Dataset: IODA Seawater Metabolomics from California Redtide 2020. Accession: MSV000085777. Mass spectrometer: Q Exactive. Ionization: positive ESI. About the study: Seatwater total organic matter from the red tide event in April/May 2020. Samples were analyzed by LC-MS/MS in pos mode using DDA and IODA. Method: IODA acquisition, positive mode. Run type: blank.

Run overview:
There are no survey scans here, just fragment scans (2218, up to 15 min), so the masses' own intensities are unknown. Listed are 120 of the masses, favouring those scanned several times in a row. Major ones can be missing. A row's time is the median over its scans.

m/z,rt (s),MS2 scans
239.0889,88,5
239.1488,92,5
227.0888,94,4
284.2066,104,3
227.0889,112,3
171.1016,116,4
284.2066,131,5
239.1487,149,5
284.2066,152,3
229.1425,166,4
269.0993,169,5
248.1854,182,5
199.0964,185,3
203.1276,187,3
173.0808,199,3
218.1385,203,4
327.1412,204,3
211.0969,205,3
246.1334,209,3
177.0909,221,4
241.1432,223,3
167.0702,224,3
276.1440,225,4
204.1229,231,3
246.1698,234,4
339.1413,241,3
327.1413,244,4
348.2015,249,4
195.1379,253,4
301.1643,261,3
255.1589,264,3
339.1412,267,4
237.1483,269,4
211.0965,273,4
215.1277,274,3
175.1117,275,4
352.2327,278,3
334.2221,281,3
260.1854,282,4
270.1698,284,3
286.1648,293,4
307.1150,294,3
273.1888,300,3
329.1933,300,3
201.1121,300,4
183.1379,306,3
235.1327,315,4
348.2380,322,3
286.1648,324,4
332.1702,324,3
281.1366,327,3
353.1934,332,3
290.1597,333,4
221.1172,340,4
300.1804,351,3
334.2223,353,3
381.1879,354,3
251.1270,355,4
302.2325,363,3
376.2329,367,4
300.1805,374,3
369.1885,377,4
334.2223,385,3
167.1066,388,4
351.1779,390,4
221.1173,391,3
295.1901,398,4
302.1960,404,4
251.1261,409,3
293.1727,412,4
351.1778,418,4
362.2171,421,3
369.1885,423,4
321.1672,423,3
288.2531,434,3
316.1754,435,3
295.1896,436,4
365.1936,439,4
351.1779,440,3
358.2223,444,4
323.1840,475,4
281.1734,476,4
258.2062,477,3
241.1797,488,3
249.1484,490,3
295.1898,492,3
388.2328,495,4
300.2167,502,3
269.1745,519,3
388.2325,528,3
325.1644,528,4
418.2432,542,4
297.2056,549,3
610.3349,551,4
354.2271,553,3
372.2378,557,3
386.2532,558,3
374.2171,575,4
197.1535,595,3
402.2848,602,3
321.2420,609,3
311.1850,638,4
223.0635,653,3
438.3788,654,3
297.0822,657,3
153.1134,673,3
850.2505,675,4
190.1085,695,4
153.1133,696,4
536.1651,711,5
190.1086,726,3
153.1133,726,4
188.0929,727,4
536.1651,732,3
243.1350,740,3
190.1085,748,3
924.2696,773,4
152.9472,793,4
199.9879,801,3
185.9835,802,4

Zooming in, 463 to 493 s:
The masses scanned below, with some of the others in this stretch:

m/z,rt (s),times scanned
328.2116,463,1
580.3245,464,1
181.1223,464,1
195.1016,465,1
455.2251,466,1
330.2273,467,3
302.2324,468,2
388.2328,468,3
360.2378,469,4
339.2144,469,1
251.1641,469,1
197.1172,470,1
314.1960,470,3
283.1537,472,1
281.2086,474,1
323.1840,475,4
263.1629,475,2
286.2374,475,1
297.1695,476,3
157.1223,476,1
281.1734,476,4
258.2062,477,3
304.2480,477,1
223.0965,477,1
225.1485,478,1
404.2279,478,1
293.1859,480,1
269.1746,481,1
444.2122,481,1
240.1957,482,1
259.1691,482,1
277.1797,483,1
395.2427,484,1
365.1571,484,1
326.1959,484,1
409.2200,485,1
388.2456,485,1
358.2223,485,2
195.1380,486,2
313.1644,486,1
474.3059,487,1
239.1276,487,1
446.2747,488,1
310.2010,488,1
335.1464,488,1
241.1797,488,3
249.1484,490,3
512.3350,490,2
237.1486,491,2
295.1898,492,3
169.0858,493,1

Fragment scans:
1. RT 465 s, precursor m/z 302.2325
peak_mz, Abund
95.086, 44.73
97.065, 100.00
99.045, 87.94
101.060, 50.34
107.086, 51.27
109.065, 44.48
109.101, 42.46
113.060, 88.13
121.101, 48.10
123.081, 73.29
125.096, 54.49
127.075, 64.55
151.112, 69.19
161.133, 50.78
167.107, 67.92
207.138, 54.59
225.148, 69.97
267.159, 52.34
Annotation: Likely formula C16H28O4 ([M+NH4]+, ion C16H32NO4+).
Peaks:
- m/z 225.148 C13H21O3+
- m/z 207.138 C13H19O2+
- m/z 161.133 C12H17+
- m/z 151.112 C10H15O+
- m/z 127.075 C7H11O2+ (loss of C9H21NO2)
- m/z 125.096 C8H13O+ (loss of C8H19NO3)
- m/z 113.060 C6H9O2+ (loss of C10H23NO2)
- m/z 109.101 C8H13+ (loss of C8H19NO4)
- m/z 109.065 C7H9O+
- m/z 107.086 C8H11+
- m/z 101.060 C5H9O2+
- m/z 99.045 C5H7O2+
- m/z 97.065 C6H9O+
- m/z 95.086 C7H11+

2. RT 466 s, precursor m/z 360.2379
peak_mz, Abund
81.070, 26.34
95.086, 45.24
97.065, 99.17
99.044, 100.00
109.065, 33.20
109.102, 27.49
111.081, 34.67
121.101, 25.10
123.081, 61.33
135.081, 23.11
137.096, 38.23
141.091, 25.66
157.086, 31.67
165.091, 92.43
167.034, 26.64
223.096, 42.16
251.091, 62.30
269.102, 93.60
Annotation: Likely formula C18H30O6 ([M+NH4]+, ion C18H34NO6+).
Peaks:
- m/z 167.034 C8H7O4+
- m/z 165.091 C10H13O2+
- m/z 157.086 C8H13O3+
- m/z 141.091 C8H13O2+
- m/z 135.081 C9H11O+
- m/z 111.081 C7H11O+
- m/z 109.102 C8H13+
- m/z 109.065 C7H9O+
- m/z 99.044 C5H7O2+
- m/z 97.065 C6H9O+
- m/z 95.086 C7H11+
- m/z 81.070 C6H9+

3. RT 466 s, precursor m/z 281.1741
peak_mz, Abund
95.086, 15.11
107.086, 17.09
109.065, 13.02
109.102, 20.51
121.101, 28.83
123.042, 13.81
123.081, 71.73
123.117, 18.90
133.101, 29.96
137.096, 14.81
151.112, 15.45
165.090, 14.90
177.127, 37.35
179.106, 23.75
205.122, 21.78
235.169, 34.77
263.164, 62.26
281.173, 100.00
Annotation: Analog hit: artemisinin | CC1CCC2C(C)C(=O)OC3OC4(C)CCC1C32OO4 | [M+H-H2O]+ | delta +16.0313 | +CH4. (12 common, 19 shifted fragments) That gives C16H25O4+. The formula is firmer than the structure.
Peaks:
- m/z 281.173 precursor
- m/z 263.164 C16H23O3+ (loss of H2O)
- m/z 235.169 C15H23O2+ (loss of CH2O2)
- m/z 205.122 C13H17O2+ (loss of C3H8O2)
- m/z 179.106 C11H15O2+ (loss of C5H10O2)
- m/z 177.127 C12H17O+ (loss of C4H8O3)
- m/z 151.112 C10H15O+ (loss of C6H10O3)
- m/z 133.101 C10H13+ (loss of C6H12O4)
- m/z 123.117 C9H15+ (loss of C7H10O4)
- m/z 109.102 C8H13+ (loss of C8H12O4)
- m/z 109.065 C7H9O+ (loss of C9H16O3)
- m/z 107.086 C8H11+ (loss of C8H14O4)
- m/z 95.086 C7H11+ (loss of C9H14O4)

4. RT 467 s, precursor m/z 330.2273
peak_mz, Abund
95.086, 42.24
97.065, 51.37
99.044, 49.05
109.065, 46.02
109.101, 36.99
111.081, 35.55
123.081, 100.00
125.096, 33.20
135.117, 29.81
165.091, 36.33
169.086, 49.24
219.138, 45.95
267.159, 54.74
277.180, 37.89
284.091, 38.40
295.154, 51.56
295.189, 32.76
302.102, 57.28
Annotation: Likely formula C17H28O5 ([M+NH4]+, ion C17H32NO5+).
Peaks:
- m/z 277.180 C17H25O3+ (loss of 2 H2O + NH3)
- m/z 267.159 C15H23O4+
- m/z 219.138 C14H19O2+
- m/z 169.086 C9H13O3+ (loss of C8H19NO2)
- m/z 165.091 C10H13O2+
- m/z 135.117 C10H15+ (loss of C7H17NO5)
- m/z 125.096 C8H13O+
- m/z 111.081 C7H11O+
- m/z 109.101 C8H13+
- m/z 109.065 C7H9O+
- m/z 99.044 C5H7O2+
- m/z 97.065 C6H9O+
- m/z 95.086 C7H11+

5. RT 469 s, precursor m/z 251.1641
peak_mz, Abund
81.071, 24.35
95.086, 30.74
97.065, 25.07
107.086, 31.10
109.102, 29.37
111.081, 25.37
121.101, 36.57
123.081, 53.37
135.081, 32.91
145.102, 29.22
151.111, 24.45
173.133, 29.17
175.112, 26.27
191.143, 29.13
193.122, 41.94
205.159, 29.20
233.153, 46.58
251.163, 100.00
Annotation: Composition C15H23O3+; not identified further.
Peaks:
- m/z 251.163 precursor
- m/z 233.153 C15H21O2+ (loss of H2O)
- m/z 205.159 C14H21O+ (loss of CH2O2)
- m/z 193.122 C12H17O2+ (loss of C3H6O)
- m/z 191.143 C13H19O+ (loss of C2H4O2)
- m/z 175.112 C12H15O+ (loss of C3H8O2)
- m/z 173.133 C13H17+ (loss of C2H6O3)
- m/z 151.111 C10H15O+ (loss of C5H8O2)
- m/z 145.102 C11H13+ (loss of C4H10O3)
- m/z 135.081 C9H11O+ (loss of C6H12O2)
- m/z 111.081 C7H11O+ (loss of C8H12O2)
- m/z 109.102 C8H13+ (loss of C7H10O3)
- m/z 107.086 C8H11+ (loss of C7H12O3)
- m/z 97.065 C6H9O+ (loss of C9H14O2)
- m/z 95.086 C7H11+ (loss of C8H12O3)
- m/z 81.071 C6H9+ (loss of C9H14O3)

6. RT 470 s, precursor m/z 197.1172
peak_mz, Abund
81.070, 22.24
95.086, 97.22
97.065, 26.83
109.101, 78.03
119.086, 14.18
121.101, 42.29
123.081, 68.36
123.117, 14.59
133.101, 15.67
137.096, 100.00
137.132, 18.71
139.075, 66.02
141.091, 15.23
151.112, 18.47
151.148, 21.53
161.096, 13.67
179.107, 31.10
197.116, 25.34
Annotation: Composition C11H17O3+; not identified further.
Peaks:
- m/z 197.116 precursor
- m/z 179.107 C11H15O2+ (loss of H2O)
- m/z 161.096 C11H13O+ (loss of 2 H2O)
- m/z 151.112 C10H15O+ (loss of CH2O2)
- m/z 141.091 C8H13O2+ (loss of C3H4O)
- m/z 133.101 C10H13+ (loss of CH2O2 + H2O)
- m/z 123.117 C9H15+ (loss of C2H2O3)
- m/z 119.086 C9H11+ (loss of C2H6O3)
- m/z 109.101 C8H13+ (loss of C3H4O3)
- m/z 97.065 C6H9O+ (loss of C5H8O2)
- m/z 95.086 C7H11+ (loss of C4H6O3)
- m/z 81.070 C6H9+ (loss of C5H8O3)

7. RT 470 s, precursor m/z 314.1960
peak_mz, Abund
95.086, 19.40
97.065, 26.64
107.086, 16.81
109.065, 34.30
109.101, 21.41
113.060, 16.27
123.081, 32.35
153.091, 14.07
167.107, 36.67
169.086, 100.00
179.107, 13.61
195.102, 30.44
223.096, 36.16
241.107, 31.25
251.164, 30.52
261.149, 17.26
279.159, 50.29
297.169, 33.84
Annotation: Likely formula C16H24O5 ([M+NH4]+, ion C16H28NO5+).
Peaks:
- m/z 297.169 C16H25O5+ (loss of NH3)
- m/z 279.159 C16H23O4+ (loss of H2O + NH3)
- m/z 261.149 C16H21O3+ (loss of 2 H2O + NH3)
- m/z 251.164 C15H23O3+ (loss of CH5NO2)
- m/z 241.107 C12H17O5+ (loss of C4H11N)
- m/z 195.102 C11H15O3+ (loss of C5H13NO2)
- m/z 179.107 C11H15O2+ (loss of C5H13NO3)
- m/z 169.086 C9H13O3+ (loss of C7H15NO2)
- m/z 167.107 C10H15O2+ (loss of C6H13NO3)
- m/z 153.091 C9H13O2+ (loss of C7H15NO3)
- m/z 113.060 C6H9O2+
- m/z 109.101 C8H13+
- m/z 109.065 C7H9O+
- m/z 107.086 C8H11+
- m/z 97.065 C6H9O+
- m/z 95.086 C7H11+

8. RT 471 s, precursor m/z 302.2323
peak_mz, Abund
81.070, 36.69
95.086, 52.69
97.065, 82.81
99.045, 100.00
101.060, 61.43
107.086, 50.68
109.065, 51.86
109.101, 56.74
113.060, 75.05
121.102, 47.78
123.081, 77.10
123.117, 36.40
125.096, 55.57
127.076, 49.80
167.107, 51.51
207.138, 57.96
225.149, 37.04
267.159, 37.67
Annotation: Likely formula C16H28O4 ([M+NH4]+, ion C16H32NO4+).
Peaks:
- m/z 225.149 C13H21O3+
- m/z 207.138 C13H19O2+
- m/z 127.076 C7H11O2+ (loss of C9H21NO2)
- m/z 125.096 C8H13O+ (loss of C8H19NO3)
- m/z 123.117 C9H15+ (loss of C7H17NO4)
- m/z 113.060 C6H9O2+ (loss of C10H23NO2)
- m/z 109.101 C8H13+ (loss of C8H19NO4)
- m/z 109.065 C7H9O+
- m/z 107.086 C8H11+
- m/z 101.060 C5H9O2+
- m/z 99.045 C5H7O2+
- m/z 97.065 C6H9O+
- m/z 95.086 C7H11+
- m/z 81.070 C6H9+

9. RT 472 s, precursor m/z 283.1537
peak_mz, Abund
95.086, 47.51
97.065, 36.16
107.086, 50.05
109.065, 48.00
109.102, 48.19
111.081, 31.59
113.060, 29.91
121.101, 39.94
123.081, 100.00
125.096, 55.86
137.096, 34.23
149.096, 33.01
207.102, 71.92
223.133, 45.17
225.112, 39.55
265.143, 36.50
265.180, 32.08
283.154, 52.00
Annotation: Likely formula C15H22O5 ([M+H]+, ion C15H23O5+).
Peaks:
- m/z 283.154 precursor
- m/z 265.143 C15H21O4+ (loss of H2O)
- m/z 225.112 C12H17O4+ (loss of C3H6O)
- m/z 223.133 C13H19O3+ (loss of C2H4O2)
- m/z 207.102 C12H15O3+ (loss of C3H8O2)
- m/z 149.096 C10H13O+ (loss of C5H10O4)
- m/z 125.096 C8H13O+ (loss of C7H10O4)
- m/z 113.060 C6H9O2+ (loss of C9H14O3)
- m/z 111.081 C7H11O+ (loss of C8H12O4)
- m/z 109.102 C8H13+ (loss of C7H10O5)
- m/z 109.065 C7H9O+ (loss of C8H14O4)
- m/z 107.086 C8H11+ (loss of C7H12O5)
- m/z 97.065 C6H9O+ (loss of C9H14O4)
- m/z 95.086 C7H11+ (loss of C8H12O5)
Possible structures for C15H22O5 [M+H]+ (probability):
- artemisinin, CC1CCC2C(C)C(=O)OC3OC4(C)CCC1C32OO4, p=9%
- CC1COC2OC3(C)CCC4C(C)C(=O)CC1C24OO3, p=6%
- CC1CCC2C(C)C(=O)OC3OC4(C)OC4CC1C32O, p=5%
- CC1CCC2CC(=O)OC3(C)OC4(C)CCC1C23OO4, p=4%
- not listed, p=76%

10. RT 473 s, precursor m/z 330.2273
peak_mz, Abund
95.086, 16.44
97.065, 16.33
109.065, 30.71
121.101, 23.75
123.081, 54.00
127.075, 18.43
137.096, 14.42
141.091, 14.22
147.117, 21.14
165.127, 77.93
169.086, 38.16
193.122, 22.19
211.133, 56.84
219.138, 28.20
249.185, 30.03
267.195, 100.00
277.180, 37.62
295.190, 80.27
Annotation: Likely formula C17H28O5 ([M+NH4]+, ion C17H32NO5+).
Peaks:
- m/z 295.190 C17H27O4+ (loss of H2O + NH3)
- m/z 277.180 C17H25O3+ (loss of 2 H2O + NH3)
- m/z 267.195 C16H27O3+ (loss of CH5NO2)
- m/z 249.185 C16H25O2+
- m/z 219.138 C14H19O2+
- m/z 211.133 C12H19O3+ (loss of C5H13NO2)
- m/z 169.086 C9H13O3+ (loss of C8H19NO2)
- m/z 165.127 C11H17O+ (loss of C6H15NO4)
- m/z 147.117 C11H15+
- m/z 141.091 C8H13O2+ (loss of C9H19NO3)
- m/z 127.075 C7H11O2+
- m/z 109.065 C7H9O+
- m/z 97.065 C6H9O+
- m/z 95.086 C7H11+

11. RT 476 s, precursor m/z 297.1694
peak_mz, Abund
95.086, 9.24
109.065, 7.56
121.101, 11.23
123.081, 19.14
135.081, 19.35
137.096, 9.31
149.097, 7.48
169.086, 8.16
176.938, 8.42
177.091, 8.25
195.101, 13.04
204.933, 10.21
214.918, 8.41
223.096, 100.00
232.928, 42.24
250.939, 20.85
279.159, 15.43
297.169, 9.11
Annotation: Composition C16H25O5+; not identified further.
Peaks:
- m/z 297.169 precursor
- m/z 279.159 C16H23O4+ (loss of H2O)
- m/z 223.096 C12H15O4+ (loss of C4H10O)
- m/z 195.101 C11H15O3+ (loss of C5H10O2)
- m/z 177.091 C11H13O2+ (loss of C5H12O3)
- m/z 169.086 C9H13O3+ (loss of C7H12O2)
- m/z 149.097 C10H13O+ (loss of C6H12O4)
- m/z 135.081 C9H11O+ (loss of C7H14O4)
- m/z 109.065 C7H9O+ (loss of C9H16O4)
- m/z 95.086 C7H11+

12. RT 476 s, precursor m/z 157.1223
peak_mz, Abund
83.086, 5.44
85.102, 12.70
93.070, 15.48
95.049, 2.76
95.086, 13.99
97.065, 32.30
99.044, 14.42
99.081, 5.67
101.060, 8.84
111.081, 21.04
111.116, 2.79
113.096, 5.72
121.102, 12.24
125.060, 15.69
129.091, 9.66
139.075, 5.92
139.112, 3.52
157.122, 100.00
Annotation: Composition C9H17O2+; not identified further.
Peaks:
- m/z 157.122 precursor
- m/z 139.112 C9H15O+ (loss of H2O)
- m/z 129.091 C7H13O2+ (loss of C2H4)
- m/z 113.096 C7H13O+ (loss of C2H4O)
- m/z 111.116 C8H15+ (loss of CH2O2)
- m/z 111.081 C7H11O+ (loss of C2H6O)
- m/z 101.060 C5H9O2+ (loss of C4H8)
- m/z 99.081 C6H11O+ (loss of C3H6O)
- m/z 99.044 C5H7O2+ (loss of C4H10)
- m/z 97.065 C6H9O+ (loss of C3H8O)
- m/z 95.086 C7H11+ (loss of C2H6O2)
- m/z 95.049 C6H7O+
- m/z 93.070 C7H9+
- m/z 85.102 C6H13+ (loss of C3H4O2)
- m/z 83.086 C6H11+ (loss of C3H6O2)

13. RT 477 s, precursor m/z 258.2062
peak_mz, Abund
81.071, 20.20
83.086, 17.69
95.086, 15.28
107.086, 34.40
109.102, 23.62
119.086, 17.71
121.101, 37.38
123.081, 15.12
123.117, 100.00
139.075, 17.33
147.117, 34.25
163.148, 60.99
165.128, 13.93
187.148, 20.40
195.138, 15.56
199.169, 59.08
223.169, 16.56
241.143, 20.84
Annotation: Composition C14H28NO3+; not identified further.
Peaks:
- m/z 223.169 C14H23O2+ (loss of H2O + NH3)
- m/z 199.169 C12H23O2+ (loss of C2H5NO)
- m/z 195.138 C12H19O2+
- m/z 187.148 C14H19+
- m/z 165.128 C11H17O+
- m/z 163.148 C12H19+
- m/z 147.117 C11H15+
- m/z 123.117 C9H15+ (loss of C5H13NO3)
- m/z 119.086 C9H11+
- m/z 109.102 C8H13+ (loss of C6H15NO3)
- m/z 107.086 C8H11+
- m/z 95.086 C7H11+ (loss of C7H17NO3)
- m/z 83.086 C6H11+ (loss of C8H17NO3)
- m/z 81.071 C6H9+ (loss of C8H19NO3)

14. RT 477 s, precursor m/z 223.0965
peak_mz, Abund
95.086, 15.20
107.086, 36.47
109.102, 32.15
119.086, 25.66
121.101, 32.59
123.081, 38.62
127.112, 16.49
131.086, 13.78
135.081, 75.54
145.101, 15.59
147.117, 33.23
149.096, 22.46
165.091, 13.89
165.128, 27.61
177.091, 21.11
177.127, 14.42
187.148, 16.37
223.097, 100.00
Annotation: Composition C12H15O4+; not identified further.
Peaks:
- m/z 223.097 precursor
- m/z 177.091 C11H13O2+ (loss of CH2O2)
- m/z 165.091 C10H13O2+ (loss of C2H2O2)
- m/z 149.096 C10H13O+ (loss of C2H2O3)
- m/z 145.101 C11H13+ (loss of CH2O4)
- m/z 135.081 C9H11O+ (loss of C3H4O3)
- m/z 131.086 C10H11+ (loss of C2H4O4)
- m/z 119.086 C9H11+ (loss of C3H4O4)
- m/z 109.102 C8H13+ (loss of C4H2O4)
- m/z 107.086 C8H11+ (loss of C4H4O4)
- m/z 95.086 C7H11+ (loss of C5H4O4)

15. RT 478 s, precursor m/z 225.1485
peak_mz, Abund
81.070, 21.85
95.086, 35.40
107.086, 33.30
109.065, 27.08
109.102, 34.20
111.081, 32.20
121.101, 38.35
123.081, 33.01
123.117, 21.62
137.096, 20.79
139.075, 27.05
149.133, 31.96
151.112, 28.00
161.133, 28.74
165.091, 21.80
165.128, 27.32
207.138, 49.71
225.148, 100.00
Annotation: Composition C13H21O3+; not identified further.
Peaks:
- m/z 225.148 precursor
- m/z 207.138 C13H19O2+ (loss of H2O)
- m/z 165.128 C11H17O+ (loss of C2H4O2)
- m/z 165.091 C10H13O2+ (loss of C3H8O)
- m/z 161.133 C12H17+ (loss of CH2O2 + H2O)
- m/z 151.112 C10H15O+ (loss of C3H6O2)
- m/z 149.133 C11H17+ (loss of C2H4O3)
- m/z 123.117 C9H15+ (loss of C4H6O3)
- m/z 111.081 C7H11O+ (loss of C6H10O2)
- m/z 109.102 C8H13+ (loss of C5H8O3)
- m/z 109.065 C7H9O+ (loss of C6H12O2)
- m/z 107.086 C8H11+ (loss of C5H10O3)
- m/z 95.086 C7H11+ (loss of C6H10O3)
- m/z 81.070 C6H9+ (loss of C7H12O3)

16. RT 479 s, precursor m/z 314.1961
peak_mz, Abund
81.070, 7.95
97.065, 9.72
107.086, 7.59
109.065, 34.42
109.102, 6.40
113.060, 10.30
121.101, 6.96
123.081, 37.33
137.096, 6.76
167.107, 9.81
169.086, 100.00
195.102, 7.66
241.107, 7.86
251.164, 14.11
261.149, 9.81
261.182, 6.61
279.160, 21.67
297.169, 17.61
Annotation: Composition C16H28NO5+; not identified further.
Peaks:
- m/z 297.169 C16H25O5+ (loss of NH3)
- m/z 279.160 C16H23O4+ (loss of H2O + NH3)
- m/z 261.149 C16H21O3+ (loss of 2 H2O + NH3)
- m/z 251.164 C15H23O3+ (loss of CH5NO2)
- m/z 241.107 C12H17O5+ (loss of C4H11N)
- m/z 195.102 C11H15O3+ (loss of C5H13NO2)
- m/z 169.086 C9H13O3+ (loss of C7H15NO2)
- m/z 167.107 C10H15O2+ (loss of C6H13NO3)
- m/z 113.060 C6H9O2+
- m/z 109.102 C8H13+
- m/z 109.065 C7H9O+
- m/z 107.086 C8H11+
- m/z 97.065 C6H9O+
- m/z 81.070 C6H9+

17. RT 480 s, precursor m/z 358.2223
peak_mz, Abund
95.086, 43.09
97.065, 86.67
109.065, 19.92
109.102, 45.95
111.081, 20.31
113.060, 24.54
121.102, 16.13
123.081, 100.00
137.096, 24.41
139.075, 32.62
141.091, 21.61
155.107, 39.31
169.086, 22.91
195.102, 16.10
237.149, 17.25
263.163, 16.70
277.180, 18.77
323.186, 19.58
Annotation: Likely formula C18H28O6 ([M+NH4]+, ion C18H32NO6+).
Peaks:
- m/z 323.186 C18H27O5+ (loss of H2O + NH3)
- m/z 277.180 C17H25O3+
- m/z 237.149 C14H21O3+ (loss of C4H11NO3)
- m/z 195.102 C11H15O3+ (loss of C7H17NO3)
- m/z 169.086 C9H13O3+ (loss of C9H19NO3)
- m/z 155.107 C9H15O2+
- m/z 141.091 C8H13O2+
- m/z 113.060 C6H9O2+
- m/z 111.081 C7H11O+
- m/z 109.102 C8H13+
- m/z 109.065 C7H9O+
- m/z 97.065 C6H9O+
- m/z 95.086 C7H11+

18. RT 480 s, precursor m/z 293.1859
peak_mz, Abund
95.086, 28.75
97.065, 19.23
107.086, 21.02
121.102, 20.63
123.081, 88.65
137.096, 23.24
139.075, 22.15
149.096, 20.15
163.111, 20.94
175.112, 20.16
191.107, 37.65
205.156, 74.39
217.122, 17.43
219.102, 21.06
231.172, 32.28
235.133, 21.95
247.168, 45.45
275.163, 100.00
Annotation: Small ions: 149.096 C10H13O+, 107.086 C8H11+, 97.065 C6H9O+, 95.086 C7H11+.

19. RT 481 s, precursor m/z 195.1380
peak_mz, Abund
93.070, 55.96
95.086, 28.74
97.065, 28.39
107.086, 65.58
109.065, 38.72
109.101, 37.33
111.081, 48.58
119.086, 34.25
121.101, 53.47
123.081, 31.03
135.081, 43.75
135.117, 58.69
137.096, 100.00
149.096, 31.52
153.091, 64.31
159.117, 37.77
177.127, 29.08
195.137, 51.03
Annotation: Composition C12H19O2+; not identified further.
Peaks:
- m/z 195.137 precursor
- m/z 177.127 C12H17O+ (loss of H2O)
- m/z 159.117 C12H15+ (loss of 2 H2O)
- m/z 153.091 C9H13O2+ (loss of C3H6)
- m/z 149.096 C10H13O+ (loss of C2H6O)
- m/z 135.117 C10H15+ (loss of C2H4O2)
- m/z 135.081 C9H11O+ (loss of C3H8O)
- m/z 119.086 C9H11+ (loss of C3H8O2)
- m/z 111.081 C7H11O+ (loss of C5H8O)
- m/z 109.101 C8H13+ (loss of C4H6O2)
- m/z 109.065 C7H9O+ (loss of C5H10O)
- m/z 107.086 C8H11+ (loss of C4H8O2)
- m/z 97.065 C6H9O+ (loss of C6H10O)
- m/z 95.086 C7H11+ (loss of C5H8O2)
- m/z 93.070 C7H9+ (loss of C5H10O2)

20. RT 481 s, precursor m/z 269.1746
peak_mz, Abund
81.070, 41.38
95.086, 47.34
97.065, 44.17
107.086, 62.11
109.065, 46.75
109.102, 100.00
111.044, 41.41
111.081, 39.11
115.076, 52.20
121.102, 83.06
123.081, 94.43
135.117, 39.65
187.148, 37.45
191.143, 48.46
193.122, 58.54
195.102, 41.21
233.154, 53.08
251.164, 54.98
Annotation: Composition C15H25O4+; not identified further.
Peaks:
- m/z 251.164 C15H23O3+ (loss of H2O)
- m/z 233.154 C15H21O2+ (loss of 2 H2O)
- m/z 195.102 C11H15O3+ (loss of C4H10O)
- m/z 193.122 C12H17O2+ (loss of C3H8O2)
- m/z 191.143 C13H19O+ (loss of C2H6O3)
- m/z 187.148 C14H19+
- m/z 135.117 C10H15+ (loss of C5H10O4)
- m/z 115.076 C6H11O2+ (loss of C9H14O2)
- m/z 111.081 C7H11O+ (loss of C8H14O3)
- m/z 111.044 C6H7O2+ (loss of C9H18O2)
- m/z 109.102 C8H13+ (loss of C7H12O4)
- m/z 109.065 C7H9O+ (loss of C8H16O3)
- m/z 107.086 C8H11+ (loss of C7H14O4)
- m/z 97.065 C6H9O+ (loss of C9H16O3)
- m/z 95.086 C7H11+ (loss of C8H14O4)
- m/z 81.070 C6H9+ (loss of C9H16O4)

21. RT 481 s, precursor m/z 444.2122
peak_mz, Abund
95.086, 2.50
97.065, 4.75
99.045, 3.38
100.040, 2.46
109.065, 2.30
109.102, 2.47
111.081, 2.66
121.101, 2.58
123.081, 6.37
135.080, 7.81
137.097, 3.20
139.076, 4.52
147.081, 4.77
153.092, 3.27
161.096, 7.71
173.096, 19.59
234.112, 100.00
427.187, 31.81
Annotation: Composition C23H30N3O6+; not identified further. Likely class: Benzene and substituted derivatives.
Peaks:
- m/z 427.187 C23H27N2O6+ (loss of NH3)
- m/z 234.112 C13H16NO3+
- m/z 173.096 C12H13O+
- m/z 161.096 C11H13O+
- m/z 147.081 C10H11O+
- m/z 135.080 C9H11O+
- m/z 97.065 C6H9O+

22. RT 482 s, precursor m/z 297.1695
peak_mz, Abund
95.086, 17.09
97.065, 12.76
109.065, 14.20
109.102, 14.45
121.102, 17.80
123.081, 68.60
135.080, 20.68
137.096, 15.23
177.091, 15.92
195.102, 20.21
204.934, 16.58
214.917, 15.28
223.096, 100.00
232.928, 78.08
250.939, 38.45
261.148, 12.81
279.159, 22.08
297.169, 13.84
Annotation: Composition C16H25O5+; not identified further.
Peaks:
- m/z 297.169 precursor
- m/z 279.159 C16H23O4+ (loss of H2O)
- m/z 261.148 C16H21O3+ (loss of 2 H2O)
- m/z 223.096 C12H15O4+ (loss of C4H10O)
- m/z 195.102 C11H15O3+ (loss of C5H10O2)
- m/z 177.091 C11H13O2+ (loss of C5H12O3)
- m/z 135.080 C9H11O+ (loss of C7H14O4)
- m/z 109.102 C8H13+ (loss of C8H12O5)
- m/z 109.065 C7H9O+ (loss of C9H16O4)
- m/z 97.065 C6H9O+
- m/z 95.086 C7H11+

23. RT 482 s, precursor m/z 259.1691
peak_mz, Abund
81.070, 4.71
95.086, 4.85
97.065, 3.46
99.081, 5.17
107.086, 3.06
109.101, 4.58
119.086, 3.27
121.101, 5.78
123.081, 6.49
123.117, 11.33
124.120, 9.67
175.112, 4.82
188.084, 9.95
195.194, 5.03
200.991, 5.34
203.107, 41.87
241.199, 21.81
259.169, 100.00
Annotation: Composition C17H23O2+; not identified further.
Peaks:
- m/z 259.169 precursor
- m/z 203.107 C13H15O2+ (loss of C4H8)
- m/z 188.084 C12H12O2+•
- m/z 175.112 C12H15O+ (loss of C5H8O)
- m/z 123.117 C9H15+ (loss of C8H8O2)
- m/z 119.086 C9H11+ (loss of C8H12O2)
- m/z 109.101 C8H13+ (loss of C9H10O2)
- m/z 107.086 C8H11+ (loss of C9H12O2)
- m/z 99.081 C6H11O+ (loss of C11H12O)
- m/z 97.065 C6H9O+ (loss of C11H14O)
- m/z 95.086 C7H11+ (loss of C10H12O2)
- m/z 81.070 C6H9+ (loss of C11H14O2)

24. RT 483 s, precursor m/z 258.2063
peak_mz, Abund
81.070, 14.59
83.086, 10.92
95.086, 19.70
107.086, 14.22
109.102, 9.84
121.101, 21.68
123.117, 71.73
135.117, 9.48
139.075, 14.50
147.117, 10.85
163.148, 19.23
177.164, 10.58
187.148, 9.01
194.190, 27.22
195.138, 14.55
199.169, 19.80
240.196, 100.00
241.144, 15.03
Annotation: Likely formula C14H27NO3 ([M+H]+, ion C14H28NO3+). Likely class: Fatty Acyls.
Peaks:
- m/z 240.196 C14H26NO2+ (loss of H2O)
- m/z 199.169 C12H23O2+ (loss of C2H5NO)
- m/z 195.138 C12H19O2+
- m/z 194.190 C13H24N+ (loss of CH2O2 + H2O)
- m/z 187.148 C14H19+
- m/z 177.164 C13H21+
- m/z 163.148 C12H19+
- m/z 147.117 C11H15+
- m/z 135.117 C10H15+
- m/z 123.117 C9H15+ (loss of C5H13NO3)
- m/z 109.102 C8H13+ (loss of C6H15NO3)
- m/z 107.086 C8H11+
- m/z 95.086 C7H11+ (loss of C7H17NO3)
- m/z 83.086 C6H11+ (loss of C8H17NO3)
- m/z 81.070 C6H9+ (loss of C8H19NO3)
Possible structures for C14H27NO3 [M+H]+ (probability):
- 14-amino-14-oxotetradecanoic acid, NC(=O)CCCCCCCCCCCCC(=O)O (in silico), p=12%
- 14-amino-7-oxotetradecanoic acid, NCCCCCCCC(=O)CCCCCC(=O)O, p=6%
- not listed, p=82%

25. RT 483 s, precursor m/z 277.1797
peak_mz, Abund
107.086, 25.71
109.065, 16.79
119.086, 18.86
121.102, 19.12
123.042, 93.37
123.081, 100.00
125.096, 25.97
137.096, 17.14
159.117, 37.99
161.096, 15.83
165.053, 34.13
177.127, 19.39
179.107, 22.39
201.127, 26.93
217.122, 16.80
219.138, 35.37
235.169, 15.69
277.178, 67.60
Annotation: Composition C17H25O3+; not identified further.
Peaks:
- m/z 277.178 precursor
- m/z 235.169 C15H23O2+ (loss of C2H2O)
- m/z 219.138 C14H19O2+ (loss of C3H6O)
- m/z 217.122 C14H17O2+ (loss of C3H8O)
- m/z 179.107 C11H15O2+ (loss of C6H10O)
- m/z 177.127 C12H17O+ (loss of C5H8O2)
- m/z 161.096 C11H13O+ (loss of C6H12O2)
- m/z 159.117 C12H15+ (loss of C5H10O3)
- m/z 125.096 C8H13O+ (loss of C9H12O2)
- m/z 119.086 C9H11+ (loss of C8H14O3)
- m/z 109.065 C7H9O+ (loss of C10H16O2)
- m/z 107.086 C8H11+ (loss of C9H14O3)

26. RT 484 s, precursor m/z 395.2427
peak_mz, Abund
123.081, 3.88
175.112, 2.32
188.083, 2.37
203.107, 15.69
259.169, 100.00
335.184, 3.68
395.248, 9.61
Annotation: Precursor ion composition C22H35O6+; no structure assigned.
Peaks:
- m/z 395.248 precursor
- m/z 259.169 C17H23O2+ (loss of C5H12O4)
- m/z 203.107 C13H15O2+ (loss of C9H20O4)

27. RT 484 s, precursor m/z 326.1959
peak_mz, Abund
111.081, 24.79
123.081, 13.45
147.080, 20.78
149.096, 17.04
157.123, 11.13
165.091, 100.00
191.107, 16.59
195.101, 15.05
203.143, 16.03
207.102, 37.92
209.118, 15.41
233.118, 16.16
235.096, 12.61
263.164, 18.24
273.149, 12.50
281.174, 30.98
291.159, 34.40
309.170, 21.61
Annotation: Composition C17H28NO5+; not identified further.
Peaks:
- m/z 309.170 C17H25O5+ (loss of NH3)
- m/z 291.159 C17H23O4+ (loss of H2O + NH3)
- m/z 281.174 C16H25O4+ (loss of CH3NO)
- m/z 273.149 C17H21O3+ (loss of 2 H2O + NH3)
- m/z 263.164 C16H23O3+ (loss of CH5NO2)
- m/z 233.118 C14H17O3+
- m/z 209.118 C12H17O3+ (loss of C5H11NO2)
- m/z 207.102 C12H15O3+ (loss of C5H13NO2)
- m/z 203.143 C14H19O+ (loss of C3H9NO4)
- m/z 195.101 C11H15O3+ (loss of C6H13NO2)
- m/z 191.107 C12H15O2+ (loss of C5H13NO3)
- m/z 165.091 C10H13O2+ (loss of C7H15NO3)
- m/z 157.123 C9H17O2+ (loss of C8H11NO3)
- m/z 149.096 C10H13O+ (loss of C7H15NO4)
- m/z 147.080 C10H11O+ (loss of C7H17NO4)
- m/z 111.081 C7H11O+

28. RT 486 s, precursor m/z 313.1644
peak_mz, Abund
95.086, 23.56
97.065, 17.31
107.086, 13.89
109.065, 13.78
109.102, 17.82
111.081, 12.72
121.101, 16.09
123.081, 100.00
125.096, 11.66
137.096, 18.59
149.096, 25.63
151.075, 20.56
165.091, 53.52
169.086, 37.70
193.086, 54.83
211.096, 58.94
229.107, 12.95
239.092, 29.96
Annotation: Composition C16H25O6+; not identified further.
Peaks:
- m/z 239.092 C12H15O5+ (loss of C4H10O)
- m/z 229.107 C11H17O5+ (loss of C5H8O)
- m/z 211.096 C11H15O4+ (loss of C5H10O2)
- m/z 193.086 C11H13O3+ (loss of C5H12O3)
- m/z 169.086 C9H13O3+ (loss of C7H12O3)
- m/z 165.091 C10H13O2+ (loss of C6H12O4)
- m/z 151.075 C9H11O2+ (loss of C7H14O4)
- m/z 149.096 C10H13O+ (loss of C6H12O5)
- m/z 125.096 C8H13O+ (loss of C8H12O5)
- m/z 111.081 C7H11O+
- m/z 109.102 C8H13+
- m/z 109.065 C7H9O+
- m/z 107.086 C8H11+
- m/z 97.065 C6H9O+
- m/z 95.086 C7H11+

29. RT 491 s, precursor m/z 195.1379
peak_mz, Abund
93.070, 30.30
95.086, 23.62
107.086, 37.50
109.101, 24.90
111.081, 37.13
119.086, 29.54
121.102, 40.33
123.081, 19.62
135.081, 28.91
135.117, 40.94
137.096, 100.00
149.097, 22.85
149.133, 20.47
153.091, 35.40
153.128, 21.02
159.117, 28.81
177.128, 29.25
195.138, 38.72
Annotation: Composition C12H19O2+; not identified further.
Peaks:
- m/z 195.138 precursor
- m/z 177.128 C12H17O+ (loss of H2O)
- m/z 159.117 C12H15+ (loss of 2 H2O)
- m/z 153.128 C10H17O+ (loss of C2H2O)
- m/z 153.091 C9H13O2+ (loss of C3H6)
- m/z 149.133 C11H17+ (loss of CH2O2)
- m/z 149.097 C10H13O+ (loss of C2H6O)
- m/z 135.117 C10H15+ (loss of C2H4O2)
- m/z 135.081 C9H11O+ (loss of C3H8O)
- m/z 119.086 C9H11+ (loss of C3H8O2)
- m/z 111.081 C7H11O+ (loss of C5H8O)
- m/z 109.101 C8H13+ (loss of C4H6O2)
- m/z 107.086 C8H11+ (loss of C4H8O2)
- m/z 95.086 C7H11+ (loss of C5H8O2)
- m/z 93.070 C7H9+ (loss of C5H10O2)

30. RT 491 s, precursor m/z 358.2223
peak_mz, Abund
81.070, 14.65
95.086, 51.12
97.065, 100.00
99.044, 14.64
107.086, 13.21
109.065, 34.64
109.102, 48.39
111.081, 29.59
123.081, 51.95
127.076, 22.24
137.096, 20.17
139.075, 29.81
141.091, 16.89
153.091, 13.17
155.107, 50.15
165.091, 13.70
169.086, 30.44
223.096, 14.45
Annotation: Tentative composition C18H32NO6+.
Peaks:
- m/z 169.086 C9H13O3+ (loss of C9H19NO3)
- m/z 165.091 C10H13O2+ (loss of C8H19NO4)
- m/z 155.107 C9H15O2+
- m/z 153.091 C9H13O2+
- m/z 141.091 C8H13O2+
- m/z 127.076 C7H11O2+
- m/z 111.081 C7H11O+
- m/z 109.102 C8H13+
- m/z 109.065 C7H9O+
- m/z 107.086 C8H11+
- m/z 99.044 C5H7O2+
- m/z 97.065 C6H9O+
- m/z 95.086 C7H11+
- m/z 81.070 C6H9+

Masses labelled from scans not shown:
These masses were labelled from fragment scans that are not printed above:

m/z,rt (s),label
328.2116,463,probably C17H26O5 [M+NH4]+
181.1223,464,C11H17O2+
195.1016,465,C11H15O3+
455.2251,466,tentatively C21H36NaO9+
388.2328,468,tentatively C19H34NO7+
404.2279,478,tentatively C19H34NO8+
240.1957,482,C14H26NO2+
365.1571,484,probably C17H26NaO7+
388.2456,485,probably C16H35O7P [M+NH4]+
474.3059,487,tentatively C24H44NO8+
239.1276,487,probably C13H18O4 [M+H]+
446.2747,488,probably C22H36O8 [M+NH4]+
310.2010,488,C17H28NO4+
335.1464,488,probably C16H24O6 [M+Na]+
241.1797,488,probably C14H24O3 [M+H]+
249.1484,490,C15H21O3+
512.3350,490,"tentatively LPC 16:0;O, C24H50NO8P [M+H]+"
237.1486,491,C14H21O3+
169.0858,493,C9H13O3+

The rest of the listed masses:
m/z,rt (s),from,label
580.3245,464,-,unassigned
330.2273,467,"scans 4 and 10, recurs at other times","probably C17H28O5 [M+NH4]+ (perhaps background, or a peak's tail)"
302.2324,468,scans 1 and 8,probably C16H28O4 [M+NH4]+
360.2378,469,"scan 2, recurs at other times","probably C18H30O6 [M+NH4]+ (perhaps background, or a peak's tail)"
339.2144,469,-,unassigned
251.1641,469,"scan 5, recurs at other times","C15H23O3+ (perhaps background, or a peak's tail)"
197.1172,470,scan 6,C11H17O3+
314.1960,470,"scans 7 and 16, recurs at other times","probably C16H24O5 [M+NH4]+ (perhaps background, or a peak's tail)"
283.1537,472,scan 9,probably C15H22O5 [M+H]+
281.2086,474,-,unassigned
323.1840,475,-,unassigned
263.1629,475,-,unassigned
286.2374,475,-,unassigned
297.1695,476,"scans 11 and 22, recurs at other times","C16H25O5+ (perhaps background, or a peak's tail)"
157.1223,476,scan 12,C9H17O2+
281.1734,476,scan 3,C16H25O4+
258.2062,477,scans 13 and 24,probably C14H27NO3 [M+H]+
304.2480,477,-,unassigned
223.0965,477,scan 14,C12H15O4+
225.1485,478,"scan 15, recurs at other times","C13H21O3+ (perhaps background, or a peak's tail)"
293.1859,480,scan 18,unassigned
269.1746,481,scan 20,C15H25O4+
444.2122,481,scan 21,C23H30N3O6+
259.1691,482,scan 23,C17H23O2+
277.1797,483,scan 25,C17H25O3+
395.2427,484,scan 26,C22H35O6+
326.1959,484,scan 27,C17H28NO5+
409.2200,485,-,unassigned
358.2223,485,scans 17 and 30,probably C18H28O6 [M+NH4]+
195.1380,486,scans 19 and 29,C12H19O2+
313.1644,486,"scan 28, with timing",probably [M+H]+ of the molecule that gives 335.1464 (C16H24O6)
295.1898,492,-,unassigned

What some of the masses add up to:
- At 488 s, 2 masses probably come from one molecule, C16H24O6: 335.1464 [M+Na]+ and 313.1644 [M+H]+.